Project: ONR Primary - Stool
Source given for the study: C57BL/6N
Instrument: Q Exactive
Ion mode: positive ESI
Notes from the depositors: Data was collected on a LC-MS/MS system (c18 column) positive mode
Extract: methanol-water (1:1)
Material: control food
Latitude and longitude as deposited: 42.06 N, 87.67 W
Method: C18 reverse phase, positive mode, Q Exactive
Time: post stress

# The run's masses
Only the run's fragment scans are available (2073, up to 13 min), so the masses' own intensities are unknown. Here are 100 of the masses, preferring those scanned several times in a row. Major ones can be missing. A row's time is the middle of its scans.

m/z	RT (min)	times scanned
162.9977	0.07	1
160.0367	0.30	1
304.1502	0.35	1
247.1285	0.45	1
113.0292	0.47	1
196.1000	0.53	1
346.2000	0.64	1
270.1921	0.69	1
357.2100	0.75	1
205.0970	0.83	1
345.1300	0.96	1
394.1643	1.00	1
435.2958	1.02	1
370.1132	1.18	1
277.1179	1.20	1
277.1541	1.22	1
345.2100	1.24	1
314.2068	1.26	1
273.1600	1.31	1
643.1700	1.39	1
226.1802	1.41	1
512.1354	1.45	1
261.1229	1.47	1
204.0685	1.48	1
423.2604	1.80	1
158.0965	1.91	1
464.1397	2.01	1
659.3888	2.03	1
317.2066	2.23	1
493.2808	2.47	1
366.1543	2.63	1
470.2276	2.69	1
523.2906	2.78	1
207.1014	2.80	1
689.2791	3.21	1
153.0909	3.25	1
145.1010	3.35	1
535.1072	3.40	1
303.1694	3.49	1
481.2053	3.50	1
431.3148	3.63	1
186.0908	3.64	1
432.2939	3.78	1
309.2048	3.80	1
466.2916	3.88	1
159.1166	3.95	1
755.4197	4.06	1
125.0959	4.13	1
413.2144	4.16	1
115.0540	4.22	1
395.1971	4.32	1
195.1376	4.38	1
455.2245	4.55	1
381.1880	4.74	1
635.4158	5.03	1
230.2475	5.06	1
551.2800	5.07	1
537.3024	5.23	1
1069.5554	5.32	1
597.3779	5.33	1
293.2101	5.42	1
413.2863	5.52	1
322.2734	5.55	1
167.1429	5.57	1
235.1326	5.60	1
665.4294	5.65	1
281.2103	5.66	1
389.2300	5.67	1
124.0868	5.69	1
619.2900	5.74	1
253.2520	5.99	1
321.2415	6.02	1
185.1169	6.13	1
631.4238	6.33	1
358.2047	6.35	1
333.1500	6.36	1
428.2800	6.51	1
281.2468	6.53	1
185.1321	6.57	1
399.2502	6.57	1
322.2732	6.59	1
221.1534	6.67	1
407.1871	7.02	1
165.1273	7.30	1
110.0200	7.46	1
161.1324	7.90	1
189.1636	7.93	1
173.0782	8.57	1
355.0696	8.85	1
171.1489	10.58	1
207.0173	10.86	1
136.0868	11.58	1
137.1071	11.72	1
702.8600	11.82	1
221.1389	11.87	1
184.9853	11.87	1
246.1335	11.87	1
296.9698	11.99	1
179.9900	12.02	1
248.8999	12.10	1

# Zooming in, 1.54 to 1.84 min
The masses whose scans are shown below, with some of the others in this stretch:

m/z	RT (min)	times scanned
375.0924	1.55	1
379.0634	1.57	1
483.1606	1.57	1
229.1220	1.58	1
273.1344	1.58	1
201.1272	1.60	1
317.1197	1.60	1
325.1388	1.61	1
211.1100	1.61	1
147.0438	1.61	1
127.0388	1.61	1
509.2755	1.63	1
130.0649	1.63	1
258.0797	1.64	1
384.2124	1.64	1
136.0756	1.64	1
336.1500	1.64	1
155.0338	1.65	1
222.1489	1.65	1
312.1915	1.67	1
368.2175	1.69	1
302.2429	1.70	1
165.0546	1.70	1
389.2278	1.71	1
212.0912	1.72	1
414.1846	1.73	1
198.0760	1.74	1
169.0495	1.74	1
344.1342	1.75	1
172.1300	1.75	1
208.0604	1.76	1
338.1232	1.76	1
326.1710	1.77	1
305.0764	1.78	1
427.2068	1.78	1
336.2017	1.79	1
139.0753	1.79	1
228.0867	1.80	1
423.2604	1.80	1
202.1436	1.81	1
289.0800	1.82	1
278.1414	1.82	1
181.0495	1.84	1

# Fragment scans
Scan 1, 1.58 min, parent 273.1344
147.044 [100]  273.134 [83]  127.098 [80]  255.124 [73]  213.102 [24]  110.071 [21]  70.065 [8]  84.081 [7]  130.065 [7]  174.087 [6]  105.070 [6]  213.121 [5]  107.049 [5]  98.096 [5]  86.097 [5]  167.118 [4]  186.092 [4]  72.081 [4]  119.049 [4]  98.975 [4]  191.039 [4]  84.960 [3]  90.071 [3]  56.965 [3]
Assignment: C14H17N4O2+; most likely C14H16N4O2 as [M+H]+. No structure assigned.
Peak formulas, by exact mass: 273.134 C14H17N4O2+ precursor; 255.124 C14H15N4O+ loss of H2O; 213.102 C13H13N2O+ loss of CH4N2O; 186.092 C12H12NO+ loss of C2H5N3O; 147.044 C9H7O2+ loss of C5H10N4; 130.065 C9H8N+ loss of C5H9N3O2; 127.098 C5H11N4+ loss of C9H6O2; 119.049 C8H7O+ loss of C6H10N4O; 110.071 C5H8N3+ loss of C9H9NO2; 107.049 C7H7O+ loss of C7H10N4O; 105.070 C8H9+ loss of C6H8N4O2; 98.096 C6H12N+ loss of C8H5N3O2; 86.097 C5H12N+ loss of C9H5N3O2; 84.081 C5H10N+ loss of C9H7N3O2; 72.081 C4H10N+; 70.065 C4H8N+

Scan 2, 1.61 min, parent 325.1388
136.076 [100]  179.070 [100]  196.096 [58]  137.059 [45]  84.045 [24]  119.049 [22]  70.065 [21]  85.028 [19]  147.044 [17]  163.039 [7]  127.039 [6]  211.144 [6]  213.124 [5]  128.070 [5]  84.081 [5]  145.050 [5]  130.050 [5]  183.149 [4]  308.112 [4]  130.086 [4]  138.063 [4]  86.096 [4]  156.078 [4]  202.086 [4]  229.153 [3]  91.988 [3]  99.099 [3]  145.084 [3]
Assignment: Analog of Glutamyltyrosine (NC(CCC(O)=NC(Cc1ccc(O)cc1)C(=O)O)C(=O)O); mass difference +14.0157, +CH2. So [M+H]+ of C15H20N2O6. The link is tentative.
Peak formulas, by exact mass: 308.112 C15H18NO6+ loss of NH3; 202.086 C12H12NO2+ loss of C3H9NO4; 196.096 C10H14NO3+ loss of C5H7NO3; 179.070 C10H11O3+ loss of C5H10N2O3; 147.044 C9H7O2+ loss of C6H14N2O4; 137.059 C8H9O2+ loss of C7H12N2O4; 136.076 C8H10NO+ loss of C7H11NO5; 130.050 C5H8NO3+ loss of C10H13NO3; 119.049 C8H7O+; 84.045 C4H6NO+

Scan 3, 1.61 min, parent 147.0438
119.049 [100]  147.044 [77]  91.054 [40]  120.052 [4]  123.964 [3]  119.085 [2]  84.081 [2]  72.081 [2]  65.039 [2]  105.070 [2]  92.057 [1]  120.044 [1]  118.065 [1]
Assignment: The ion is C9H7O2+.
Peak formulas, by exact mass: 147.044 C9H7O2+ precursor; 119.049 C8H7O+ loss of CO; 91.054 C7H7+ loss of C2O2

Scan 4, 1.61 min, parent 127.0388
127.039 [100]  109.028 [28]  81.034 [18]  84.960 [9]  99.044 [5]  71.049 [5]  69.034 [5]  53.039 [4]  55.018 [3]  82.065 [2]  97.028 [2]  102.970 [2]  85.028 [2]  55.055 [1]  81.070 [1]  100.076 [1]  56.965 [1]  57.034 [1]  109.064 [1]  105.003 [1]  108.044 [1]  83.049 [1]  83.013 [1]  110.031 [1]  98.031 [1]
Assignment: The ion is C6H7O3+.
Peak formulas, by exact mass: 127.039 C6H7O3+ precursor; 109.028 C6H5O2+ loss of H2O; 99.044 C5H7O2+ loss of CO; 97.028 C5H5O2+ loss of CH2O; 85.028 C4H5O2+ loss of C2H2O; 81.034 C5H5O+ loss of CH2O2; 71.049 C4H7O+ loss of C2O2; 69.034 C4H5O+ loss of C2H2O2; 55.055 C4H7+ loss of C2O3; 55.018 C3H3O+ loss of C3H4O2; 53.039 C4H5+ loss of C2H2O3

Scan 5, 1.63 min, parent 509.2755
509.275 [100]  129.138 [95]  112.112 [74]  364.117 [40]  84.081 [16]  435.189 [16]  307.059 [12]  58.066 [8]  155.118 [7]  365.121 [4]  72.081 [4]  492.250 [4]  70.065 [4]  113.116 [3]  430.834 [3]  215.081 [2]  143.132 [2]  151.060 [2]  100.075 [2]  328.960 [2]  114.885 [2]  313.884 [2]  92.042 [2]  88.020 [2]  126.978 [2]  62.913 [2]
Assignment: C28H37N4O5+; most likely C28H36N4O5 as [M+H]+. No structure assigned.
Peak formulas, by exact mass: 509.275 C28H37N4O5+ precursor; 364.117 C21H18NO5+ loss of C7H19N3; 307.059 C18H11O5+; 155.118 C8H15N2O+; 129.138 C7H17N2+; 112.112 C7H14N+; 84.081 C5H10N+; 72.081 C4H10N+; 58.066 C3H8N+

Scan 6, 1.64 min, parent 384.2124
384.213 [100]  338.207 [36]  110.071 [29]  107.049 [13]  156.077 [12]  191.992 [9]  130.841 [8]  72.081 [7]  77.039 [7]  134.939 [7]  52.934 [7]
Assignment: Formula only (level 4): C18H29N3O6, [M+H]+.
Peak formulas, by exact mass: 384.213 C18H30N3O6+ precursor; 338.207 C17H28N3O4+ loss of CH2O2; 156.077 C6H10N3O2+; 110.071 C5H8N3+; 107.049 C7H7O+; 77.039 C6H5+; 72.081 C4H10N+

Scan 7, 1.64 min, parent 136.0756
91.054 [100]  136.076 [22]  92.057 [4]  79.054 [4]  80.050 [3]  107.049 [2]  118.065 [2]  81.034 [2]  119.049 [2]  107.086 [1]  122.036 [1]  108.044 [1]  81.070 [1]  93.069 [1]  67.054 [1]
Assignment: The ion is C8H10NO+.
Peak formulas, by exact mass: 136.076 C8H10NO+ precursor; 91.054 C7H7+ loss of CH3NO

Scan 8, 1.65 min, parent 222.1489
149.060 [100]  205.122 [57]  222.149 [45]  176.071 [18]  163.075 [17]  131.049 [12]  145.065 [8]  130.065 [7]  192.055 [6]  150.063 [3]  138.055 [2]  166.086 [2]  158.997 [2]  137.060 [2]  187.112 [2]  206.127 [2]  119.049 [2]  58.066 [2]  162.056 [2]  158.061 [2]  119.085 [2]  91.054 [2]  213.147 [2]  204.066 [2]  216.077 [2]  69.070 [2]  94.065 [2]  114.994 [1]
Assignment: The ion is C13H20NO2+.
Peak formulas, by exact mass: 222.149 C13H20NO2+ precursor; 205.122 C13H17O2+ loss of NH3; 163.075 C10H11O2+ loss of C3H9N; 149.060 C9H9O2+ loss of C4H11N; 145.065 C10H9O+

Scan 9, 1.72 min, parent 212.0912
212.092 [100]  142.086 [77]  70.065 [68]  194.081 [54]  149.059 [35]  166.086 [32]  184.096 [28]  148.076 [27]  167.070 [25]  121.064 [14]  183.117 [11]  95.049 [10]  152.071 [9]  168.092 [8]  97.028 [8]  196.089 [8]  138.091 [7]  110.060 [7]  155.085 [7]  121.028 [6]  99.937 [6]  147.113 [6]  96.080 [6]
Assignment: The ion is C10H14NO4+.
Peak formulas, by exact mass: 212.092 C10H14NO4+ precursor; 194.081 C10H12NO3+ loss of H2O; 184.096 C9H14NO3+ loss of CO; 167.070 C9H11O3+ loss of CH3NO; 166.086 C9H12NO2+ loss of CH2O2; 152.071 C8H10NO2+ loss of C2H4O2; 149.059 C9H9O2+ loss of CH5NO2; 148.076 C9H10NO+ loss of CH2O2 + H2O; 142.086 C7H12NO2+ loss of C3H2O2; 138.091 C8H12NO+ loss of C2H2O3; 121.064 C8H9O+ loss of C2H5NO3; 121.028 C7H5O2+ loss of C3H9NO2; 110.060 C6H8NO+ loss of C4H6O3; 97.028 C5H5O2+ loss of C5H9NO2; 96.080 C6H10N+ loss of C4H4O4; 95.049 C6H7O+ loss of C4H7NO3; 70.065 C4H8N+ loss of C6H6O4

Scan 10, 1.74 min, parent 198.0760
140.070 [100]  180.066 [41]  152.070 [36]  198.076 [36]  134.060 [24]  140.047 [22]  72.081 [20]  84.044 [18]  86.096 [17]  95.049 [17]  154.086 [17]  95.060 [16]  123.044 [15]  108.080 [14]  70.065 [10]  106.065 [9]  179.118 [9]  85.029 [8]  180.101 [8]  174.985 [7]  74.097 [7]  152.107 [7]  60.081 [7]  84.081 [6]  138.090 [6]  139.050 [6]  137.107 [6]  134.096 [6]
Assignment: C9H12NO4+; most likely C9H11NO4 as [M+H]+. No structure assigned.
Peak formulas, by exact mass: 198.076 C9H12NO4+ precursor; 180.066 C9H10NO3+ loss of H2O; 154.086 C8H12NO2+ loss of CO2; 152.070 C8H10NO2+ loss of CH2O2; 140.070 C7H10NO2+ loss of C2H2O2; 140.047 C7H8O3+•; 134.060 C8H8NO+ loss of CH2O2 + H2O; 123.044 C7H7O2+ loss of C2H5NO2; 108.080 C7H10N+ loss of C2H2O4; 106.065 C7H8N+ loss of C2H4O4; 95.049 C6H7O+ loss of C3H5NO3; 85.029 C4H5O2+ loss of C5H7NO2; 84.081 C5H10N+ loss of C4H2O4; 84.044 C4H6NO+ loss of C5H6O3; 70.065 C4H8N+ loss of C5H4O4

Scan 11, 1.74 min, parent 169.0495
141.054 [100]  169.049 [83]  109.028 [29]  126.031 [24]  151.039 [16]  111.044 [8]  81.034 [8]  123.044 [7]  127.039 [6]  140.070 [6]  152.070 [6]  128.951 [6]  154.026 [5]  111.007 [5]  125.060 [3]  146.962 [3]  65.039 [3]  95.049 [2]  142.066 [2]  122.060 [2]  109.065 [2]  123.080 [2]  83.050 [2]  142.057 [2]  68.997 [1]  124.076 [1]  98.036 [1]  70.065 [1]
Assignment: The ion is C8H9O4+.
Peak formulas, by exact mass: 169.049 C8H9O4+ precursor; 151.039 C8H7O3+ loss of H2O; 141.054 C7H9O3+ loss of CO; 127.039 C6H7O3+ loss of C2H2O; 126.031 C6H6O3+•; 123.044 C7H7O2+ loss of CH2O2; 111.044 C6H7O2+ loss of C2H2O2; 111.007 C5H3O3+ loss of C3H6O; 109.028 C6H5O2+ loss of C2H4O2; 81.034 C5H5O+ loss of C3H4O3

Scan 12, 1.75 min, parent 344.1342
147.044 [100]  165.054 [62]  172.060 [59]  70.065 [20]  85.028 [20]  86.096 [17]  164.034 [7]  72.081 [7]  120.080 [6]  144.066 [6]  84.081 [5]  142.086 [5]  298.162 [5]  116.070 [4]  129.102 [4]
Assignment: The ion is C15H22NO8+.
Peak formulas, by exact mass: 172.060 C7H10NO4+ loss of C8H12O4; 165.054 C9H9O3+ loss of C6H13NO5; 164.034 C8H6NO3+ loss of C7H16O5; 147.044 C9H7O2+ loss of C6H15NO6; 85.028 C4H5O2+

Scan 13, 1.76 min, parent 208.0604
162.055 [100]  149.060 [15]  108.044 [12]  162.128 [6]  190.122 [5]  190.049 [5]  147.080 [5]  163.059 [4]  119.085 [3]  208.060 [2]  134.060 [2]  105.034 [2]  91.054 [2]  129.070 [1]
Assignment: C10H10NO4+; most likely C10H9NO4 as [M+H]+. No structure assigned.
Peak formulas, by exact mass: 208.060 C10H10NO4+ precursor; 190.049 C10H8NO3+ loss of H2O; 162.055 C9H8NO2+ loss of CH2O2; 149.060 C9H9O2+ loss of CHNO2; 108.044 C6H6NO+ loss of C4H4O3

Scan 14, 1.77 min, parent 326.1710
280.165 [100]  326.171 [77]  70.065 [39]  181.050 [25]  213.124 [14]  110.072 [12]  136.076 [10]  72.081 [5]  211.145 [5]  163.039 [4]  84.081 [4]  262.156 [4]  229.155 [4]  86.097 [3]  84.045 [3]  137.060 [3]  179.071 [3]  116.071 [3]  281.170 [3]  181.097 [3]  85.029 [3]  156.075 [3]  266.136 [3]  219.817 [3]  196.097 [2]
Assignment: Best ion formula, uncertain: C15H24N3O5+.
Peak formulas, by exact mass: 326.171 C15H24N3O5+ precursor; 280.165 C14H22N3O3+ loss of CH2O2; 213.124 C10H17N2O3+ loss of C5H7NO2; 211.145 C11H19N2O2+ loss of C4H5NO3; 181.050 C9H9O4+ loss of C6H15N3O; 163.039 C9H7O3+ loss of C6H17N3O2; 136.076 C8H10NO+ loss of C7H14N2O4; 110.072 C5H8N3+; 84.081 C5H10N+; 72.081 C4H10N+; 70.065 C4H8N+

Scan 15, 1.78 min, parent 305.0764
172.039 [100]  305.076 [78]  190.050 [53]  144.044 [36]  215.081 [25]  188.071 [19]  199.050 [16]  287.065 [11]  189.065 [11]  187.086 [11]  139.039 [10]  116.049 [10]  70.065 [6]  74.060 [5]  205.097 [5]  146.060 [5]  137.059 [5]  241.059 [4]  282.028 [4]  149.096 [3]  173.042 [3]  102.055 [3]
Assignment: C14H13N2O6+; most likely C14H12N2O6 as [M+H]+. No structure assigned. Likely class: Carboxylic acids and derivatives.
Ranked candidates for C14H12N2O6 [M+H]+: 2-(2-oxo-1,2-dihydroquinoline-4-carboxamido)succinic acid, O=C(O)CC(NC(=O)c1cc(O)nc2ccccc12)C(=O)O 0.14; other 0.86
Peak formulas, by exact mass: 305.076 C14H13N2O6+ precursor; 215.081 C12H11N2O2+ loss of C2H2O4; 205.097 C11H13N2O2+ loss of C3O4; 199.050 C11H7N2O2+ loss of C3H6O4; 190.050 C10H8NO3+ loss of C4H5NO3; 189.065 C10H9N2O2+ loss of C4H4O4; 188.071 C11H10NO2+ loss of C3H3NO4; 187.086 C11H11N2O+ loss of C3H2O5; 172.039 C10H6NO2+ loss of C4H7NO4; 146.060 C9H8NO+ loss of C5H5NO5; 144.044 C9H6NO+ loss of C5H7NO5; 139.039 C7H7O3+ loss of C7H6N2O3; 137.059 C8H9O2+ loss of C6H4N2O4; 116.049 C8H6N+ loss of C6H7NO6; 70.065 C4H8N+

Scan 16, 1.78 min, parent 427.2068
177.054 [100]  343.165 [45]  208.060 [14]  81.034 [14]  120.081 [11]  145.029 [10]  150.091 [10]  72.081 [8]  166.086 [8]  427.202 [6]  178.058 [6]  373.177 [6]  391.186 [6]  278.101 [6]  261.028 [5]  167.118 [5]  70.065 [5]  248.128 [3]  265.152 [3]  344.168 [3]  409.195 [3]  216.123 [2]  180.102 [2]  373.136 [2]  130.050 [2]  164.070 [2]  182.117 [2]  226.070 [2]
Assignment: C20H31N2O8+; most likely C20H30N2O8 as [M+H]+. No structure assigned.
Ranked candidates for C20H30N2O8 [M+H]+: COc1cc(C=CC(=O)NCCCCNCC(=O)C(O)C(O)C(O)CO)ccc1O (in silico) 0.18; other 0.82
Peak formulas, by exact mass: 391.186 C20H27N2O6+ loss of 2 H2O; 343.165 C19H23N2O4+; 278.101 C14H16NO5+ loss of C6H15NO3; 208.060 C10H10NO4+; 177.054 C10H9O3+; 167.118 C9H15N2O+; 166.086 C9H12NO2+; 150.091 C9H12NO+; 145.029 C9H5O2+; 120.081 C8H10N+; 81.034 C5H5O+; 72.081 C4H10N+; 70.065 C4H8N+

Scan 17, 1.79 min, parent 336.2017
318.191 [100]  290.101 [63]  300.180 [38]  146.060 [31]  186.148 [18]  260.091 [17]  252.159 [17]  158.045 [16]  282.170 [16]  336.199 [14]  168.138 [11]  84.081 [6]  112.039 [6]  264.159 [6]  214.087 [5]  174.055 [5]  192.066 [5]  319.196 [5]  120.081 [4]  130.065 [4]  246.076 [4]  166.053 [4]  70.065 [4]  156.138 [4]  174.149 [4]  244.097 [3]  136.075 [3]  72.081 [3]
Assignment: C15H30NO7+; most likely C15H29NO7 as [M+H]+. No structure assigned.
Ranked candidates for C15H29NO7 [M+H]+: O=C(O)CCCCCCCCNCC1OC(O)(CO)C(O)C1O 0.07; O=C(O)CCCCCCCCNCC(=O)C(O)C(O)C(O)CO (in silico) 0.04; other 0.89
Peak formulas, by exact mass: 336.199 C15H30NO7+ precursor; 318.191 C15H28NO6+ loss of H2O; 300.180 C15H26NO5+ loss of 2 H2O; 282.170 C15H24NO4+ loss of 3 H2O; 264.159 C15H22NO3+; 252.159 C14H22NO3+; 186.148 C10H20NO2+ loss of C5H10O5; 174.055 C10H8NO2+; 168.138 C10H18NO+ loss of C5H12O6; 158.045 C6H8NO4+; 146.060 C9H8NO+; 130.065 C9H8N+; 120.081 C8H10N+; 112.039 C5H6NO2+; 84.081 C5H10N+

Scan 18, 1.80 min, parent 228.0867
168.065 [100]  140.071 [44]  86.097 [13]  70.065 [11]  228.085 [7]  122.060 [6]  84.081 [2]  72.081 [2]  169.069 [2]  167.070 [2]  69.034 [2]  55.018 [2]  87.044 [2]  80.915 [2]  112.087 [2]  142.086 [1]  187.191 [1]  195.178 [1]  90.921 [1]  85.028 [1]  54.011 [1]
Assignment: The ion is C10H14NO5+.
Peak formulas, by exact mass: 228.085 C10H14NO5+ precursor; 168.065 C8H10NO3+ loss of C2H4O2; 140.071 C7H10NO2+ loss of C3H4O3; 122.060 C7H8NO+ loss of C3H6O4; 70.065 C4H8N+ loss of C6H6O5

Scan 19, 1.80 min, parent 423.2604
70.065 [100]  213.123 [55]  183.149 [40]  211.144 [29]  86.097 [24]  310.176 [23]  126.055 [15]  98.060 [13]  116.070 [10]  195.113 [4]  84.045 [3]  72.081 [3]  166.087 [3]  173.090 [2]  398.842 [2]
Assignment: C21H35N4O5+; most likely C21H34N4O5 as [M+H]+. No structure assigned.
Ranked candidates for C21H34N4O5 [M+H]+: CC(C)CC(N)C(=O)N1CCCC1C(=O)N1CCCC1C(=O)N1CCCC1C(=O)O (in silico) 0.12; CCC(C)C(N)C(=O)N1CCCC1C(=O)N1CCCC1C(=O)N1CCCC1C(=O)O (in silico) 0.09; other 0.79
Peak formulas, by exact mass: 310.176 C15H24N3O4+ loss of C6H11NO; 213.123 C10H17N2O3+; 211.144 C11H19N2O2+; 195.113 C10H15N2O2+; 183.149 C10H19N2O+; 126.055 C6H8NO2+; 116.070 C5H10NO2+; 98.060 C5H8NO+; 86.097 C5H12N+; 70.065 C4H8N+

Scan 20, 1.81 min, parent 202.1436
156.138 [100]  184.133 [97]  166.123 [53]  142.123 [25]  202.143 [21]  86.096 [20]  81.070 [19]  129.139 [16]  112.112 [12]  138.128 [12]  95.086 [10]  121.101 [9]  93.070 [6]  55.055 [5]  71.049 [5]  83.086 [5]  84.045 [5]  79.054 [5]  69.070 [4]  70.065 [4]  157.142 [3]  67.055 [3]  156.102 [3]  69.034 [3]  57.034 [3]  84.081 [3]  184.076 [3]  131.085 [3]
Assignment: C10H20NO3+; most likely C10H19NO3 as [M+H]+. No structure assigned. Likely class: Carboxylic acids and derivatives.
Peak formulas, by exact mass: 202.143 C10H20NO3+ precursor; 184.133 C10H18NO2+ loss of H2O; 166.123 C10H16NO+ loss of 2 H2O; 156.138 C9H18NO+ loss of CH2O2; 142.123 C8H16NO+ loss of C2H4O2; 138.128 C9H16N+ loss of CH2O2 + H2O; 121.101 C9H13+; 112.112 C7H14N+ loss of C3H6O3; 95.086 C7H11+ loss of C3H9NO3; 93.070 C7H9+; 86.096 C5H12N+ loss of C5H8O3; 84.045 C4H6NO+ loss of C6H14O2; 83.086 C6H11+ loss of C4H9NO3; 81.070 C6H9+ loss of C4H11NO3; 79.054 C6H7+; 71.049 C4H7O+ loss of C6H13NO2; 55.055 C4H7+ loss of C6H13NO3

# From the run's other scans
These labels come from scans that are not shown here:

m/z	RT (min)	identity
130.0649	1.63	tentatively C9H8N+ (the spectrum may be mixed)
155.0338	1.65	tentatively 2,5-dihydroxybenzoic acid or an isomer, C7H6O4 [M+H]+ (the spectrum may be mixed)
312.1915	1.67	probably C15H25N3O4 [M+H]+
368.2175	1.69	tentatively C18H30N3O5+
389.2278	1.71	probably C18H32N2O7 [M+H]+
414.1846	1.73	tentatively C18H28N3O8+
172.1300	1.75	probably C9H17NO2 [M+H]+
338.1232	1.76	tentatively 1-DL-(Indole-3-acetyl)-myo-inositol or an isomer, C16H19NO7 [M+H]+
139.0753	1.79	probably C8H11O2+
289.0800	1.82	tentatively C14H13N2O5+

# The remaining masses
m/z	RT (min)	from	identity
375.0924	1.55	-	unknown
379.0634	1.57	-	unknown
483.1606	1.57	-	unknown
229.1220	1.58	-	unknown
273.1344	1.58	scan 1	probably C14H16N4O2 [M+H]+
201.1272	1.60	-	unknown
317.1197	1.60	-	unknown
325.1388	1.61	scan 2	probably C15H20N2O6 [M+H]+
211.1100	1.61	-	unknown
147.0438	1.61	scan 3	C9H7O2+
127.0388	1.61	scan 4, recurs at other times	C6H7O3+ (perhaps background, or a peak's tail)
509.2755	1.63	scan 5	probably C28H36N4O5 [M+H]+
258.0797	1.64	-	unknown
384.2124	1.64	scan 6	probably C18H29N3O6 [M+H]+
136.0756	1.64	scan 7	C8H10NO+
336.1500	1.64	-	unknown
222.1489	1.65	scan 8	C13H20NO2+
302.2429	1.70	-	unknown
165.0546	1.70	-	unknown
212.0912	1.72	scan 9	C10H14NO4+
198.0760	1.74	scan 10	probably C9H11NO4 [M+H]+
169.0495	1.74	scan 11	C8H9O4+
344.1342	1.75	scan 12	C15H22NO8+
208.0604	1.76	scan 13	probably C10H9NO4 [M+H]+
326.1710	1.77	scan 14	tentatively C15H24N3O5+
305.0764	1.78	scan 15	probably C14H12N2O6 [M+H]+
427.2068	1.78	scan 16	probably C20H30N2O8 [M+H]+
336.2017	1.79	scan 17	probably C15H29NO7 [M+H]+
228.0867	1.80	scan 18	C10H14NO5+
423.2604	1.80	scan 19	probably C21H34N4O5 [M+H]+
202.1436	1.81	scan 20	probably C10H19NO3 [M+H]+
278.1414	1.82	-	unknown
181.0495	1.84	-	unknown